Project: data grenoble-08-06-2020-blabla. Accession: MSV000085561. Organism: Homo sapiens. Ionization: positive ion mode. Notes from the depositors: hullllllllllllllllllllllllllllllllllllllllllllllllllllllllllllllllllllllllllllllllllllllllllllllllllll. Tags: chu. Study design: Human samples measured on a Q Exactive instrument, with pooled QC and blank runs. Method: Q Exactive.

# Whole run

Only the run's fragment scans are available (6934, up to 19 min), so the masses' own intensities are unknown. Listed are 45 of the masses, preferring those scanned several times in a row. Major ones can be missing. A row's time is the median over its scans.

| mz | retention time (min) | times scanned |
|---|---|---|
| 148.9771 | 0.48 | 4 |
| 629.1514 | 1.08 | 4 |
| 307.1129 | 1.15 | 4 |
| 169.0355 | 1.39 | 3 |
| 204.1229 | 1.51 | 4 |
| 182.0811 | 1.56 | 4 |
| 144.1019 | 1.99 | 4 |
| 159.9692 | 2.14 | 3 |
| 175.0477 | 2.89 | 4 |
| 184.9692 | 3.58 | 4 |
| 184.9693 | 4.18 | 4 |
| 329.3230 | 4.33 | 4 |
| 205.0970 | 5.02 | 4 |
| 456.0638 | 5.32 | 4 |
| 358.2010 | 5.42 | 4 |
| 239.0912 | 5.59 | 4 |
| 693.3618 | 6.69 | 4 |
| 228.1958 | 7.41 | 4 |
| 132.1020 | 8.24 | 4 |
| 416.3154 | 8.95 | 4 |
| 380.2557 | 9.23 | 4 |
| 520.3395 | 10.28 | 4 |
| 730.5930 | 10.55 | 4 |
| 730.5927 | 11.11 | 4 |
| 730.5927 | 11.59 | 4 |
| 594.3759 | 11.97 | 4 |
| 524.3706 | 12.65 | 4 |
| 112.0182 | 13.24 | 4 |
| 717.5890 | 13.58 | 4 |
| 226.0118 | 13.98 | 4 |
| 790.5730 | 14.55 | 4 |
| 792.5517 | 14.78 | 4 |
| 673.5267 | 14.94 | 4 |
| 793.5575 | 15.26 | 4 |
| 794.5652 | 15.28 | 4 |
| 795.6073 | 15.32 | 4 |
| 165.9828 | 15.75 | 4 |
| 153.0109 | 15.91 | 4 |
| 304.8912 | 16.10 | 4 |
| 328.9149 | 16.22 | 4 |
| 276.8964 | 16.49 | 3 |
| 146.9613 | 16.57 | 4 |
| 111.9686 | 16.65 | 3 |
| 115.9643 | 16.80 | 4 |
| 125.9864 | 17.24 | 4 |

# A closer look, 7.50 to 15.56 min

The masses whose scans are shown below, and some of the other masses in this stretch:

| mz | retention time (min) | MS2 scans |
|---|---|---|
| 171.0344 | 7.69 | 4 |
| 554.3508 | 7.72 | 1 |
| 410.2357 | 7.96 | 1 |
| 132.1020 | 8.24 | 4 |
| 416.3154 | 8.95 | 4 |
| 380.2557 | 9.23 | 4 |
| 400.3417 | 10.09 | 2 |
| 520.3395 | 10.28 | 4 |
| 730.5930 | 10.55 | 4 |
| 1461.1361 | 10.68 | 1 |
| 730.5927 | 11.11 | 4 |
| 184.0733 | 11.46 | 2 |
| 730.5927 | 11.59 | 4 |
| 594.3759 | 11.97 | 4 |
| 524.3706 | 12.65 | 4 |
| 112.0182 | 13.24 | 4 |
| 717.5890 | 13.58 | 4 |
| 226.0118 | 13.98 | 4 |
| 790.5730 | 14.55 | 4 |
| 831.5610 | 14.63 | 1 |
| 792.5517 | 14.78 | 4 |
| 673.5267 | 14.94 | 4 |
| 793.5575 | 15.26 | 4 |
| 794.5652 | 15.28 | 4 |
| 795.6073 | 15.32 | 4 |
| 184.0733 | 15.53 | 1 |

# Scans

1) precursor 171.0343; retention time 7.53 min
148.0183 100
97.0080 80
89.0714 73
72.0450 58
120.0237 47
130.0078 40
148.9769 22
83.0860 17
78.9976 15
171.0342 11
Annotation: Unknown.

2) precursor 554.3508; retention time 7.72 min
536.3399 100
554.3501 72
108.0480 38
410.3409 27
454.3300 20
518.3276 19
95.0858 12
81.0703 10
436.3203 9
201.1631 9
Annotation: Best ion formula, uncertain: C30H52NO6S+.

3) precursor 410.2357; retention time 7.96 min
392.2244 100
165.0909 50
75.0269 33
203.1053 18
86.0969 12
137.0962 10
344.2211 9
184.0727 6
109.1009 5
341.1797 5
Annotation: Fragments with one fitting formula: 137.0962 C9H13O+, 86.0969 C5H12N+.

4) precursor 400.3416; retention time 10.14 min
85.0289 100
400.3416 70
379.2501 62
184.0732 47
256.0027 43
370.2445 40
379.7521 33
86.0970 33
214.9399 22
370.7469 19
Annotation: Fragments with one fitting formula: 86.0970 C5H12N+, 85.0289 C4H5O2+.

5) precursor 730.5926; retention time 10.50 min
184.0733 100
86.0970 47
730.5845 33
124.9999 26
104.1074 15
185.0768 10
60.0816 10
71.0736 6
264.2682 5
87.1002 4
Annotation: Likely the lipid SM 36:2;O2 (C41H81N2O6P, [M+H]+). What was isolated is the M+1 isotope of that ion.

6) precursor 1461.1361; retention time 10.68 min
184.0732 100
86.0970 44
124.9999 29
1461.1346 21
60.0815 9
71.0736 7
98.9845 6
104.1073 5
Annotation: Fragments with one fitting formula: 104.1073 C5H14NO+, 86.0970 C5H12N+.

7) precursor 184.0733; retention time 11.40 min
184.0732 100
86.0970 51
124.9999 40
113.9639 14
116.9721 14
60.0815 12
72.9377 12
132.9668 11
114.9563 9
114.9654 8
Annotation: Ion formula C5H15NO4P+; adduct and structure open. A better scan would help confirm this.
Peak assignments:
- 60.0815 C3H10N+
- 86.0970 C5H12N+ (loss of H3PO4)
- 124.9999 C2H6O4P+ (loss of C3H9N)
- 184.0732 precursor

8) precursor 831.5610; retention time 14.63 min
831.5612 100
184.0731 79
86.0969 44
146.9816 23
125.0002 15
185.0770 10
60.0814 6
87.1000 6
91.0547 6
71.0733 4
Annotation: Fragments with one fitting formula: 91.0547 C7H7+, 86.0969 C5H12N+, 60.0814 C3H10N+.

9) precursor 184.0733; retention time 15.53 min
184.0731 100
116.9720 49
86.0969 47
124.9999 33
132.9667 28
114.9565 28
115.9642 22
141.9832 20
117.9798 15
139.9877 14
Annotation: Ion formula C5H15NO4P+; adduct and structure open. Possibly formed in the source. Some main peaks are unassigned, so the spectrum may be mixed.

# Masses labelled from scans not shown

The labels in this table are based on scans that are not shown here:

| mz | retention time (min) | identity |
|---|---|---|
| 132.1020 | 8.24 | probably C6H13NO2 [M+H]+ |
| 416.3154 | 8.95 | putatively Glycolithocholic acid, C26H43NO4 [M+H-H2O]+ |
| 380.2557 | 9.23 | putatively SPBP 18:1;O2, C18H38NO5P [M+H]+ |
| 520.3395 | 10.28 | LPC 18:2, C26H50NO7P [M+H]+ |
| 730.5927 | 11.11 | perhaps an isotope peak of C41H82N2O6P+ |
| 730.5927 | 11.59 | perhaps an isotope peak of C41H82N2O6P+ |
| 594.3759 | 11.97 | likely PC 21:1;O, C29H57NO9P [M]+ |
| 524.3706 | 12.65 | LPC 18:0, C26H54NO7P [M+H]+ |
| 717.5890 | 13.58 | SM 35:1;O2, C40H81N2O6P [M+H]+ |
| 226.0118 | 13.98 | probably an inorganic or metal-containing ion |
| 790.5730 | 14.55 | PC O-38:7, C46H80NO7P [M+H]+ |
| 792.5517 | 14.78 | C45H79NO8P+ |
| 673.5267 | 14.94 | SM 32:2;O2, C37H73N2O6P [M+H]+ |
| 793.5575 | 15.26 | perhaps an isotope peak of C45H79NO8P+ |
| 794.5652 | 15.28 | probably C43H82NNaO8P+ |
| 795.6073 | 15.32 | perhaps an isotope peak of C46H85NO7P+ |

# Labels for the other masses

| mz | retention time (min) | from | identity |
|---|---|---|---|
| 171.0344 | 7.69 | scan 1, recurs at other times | unknown (perhaps background, or a peak's tail) |
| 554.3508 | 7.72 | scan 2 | tentatively C30H52NO6S+ |
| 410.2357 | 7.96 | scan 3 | unknown |
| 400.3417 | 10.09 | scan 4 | unknown |
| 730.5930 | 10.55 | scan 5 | perhaps an isotope peak of C41H82N2O6P+ |
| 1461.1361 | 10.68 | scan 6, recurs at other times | unknown (perhaps background, or a peak's tail) |
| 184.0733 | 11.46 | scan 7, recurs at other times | probably C5H15NO4P+ (perhaps background, or a peak's tail) |
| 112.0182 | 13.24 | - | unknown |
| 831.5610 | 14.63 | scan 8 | unknown |
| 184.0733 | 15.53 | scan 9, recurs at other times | probably C5H15NO4P+ (the spectrum may be mixed) (perhaps background, or a peak's tail) |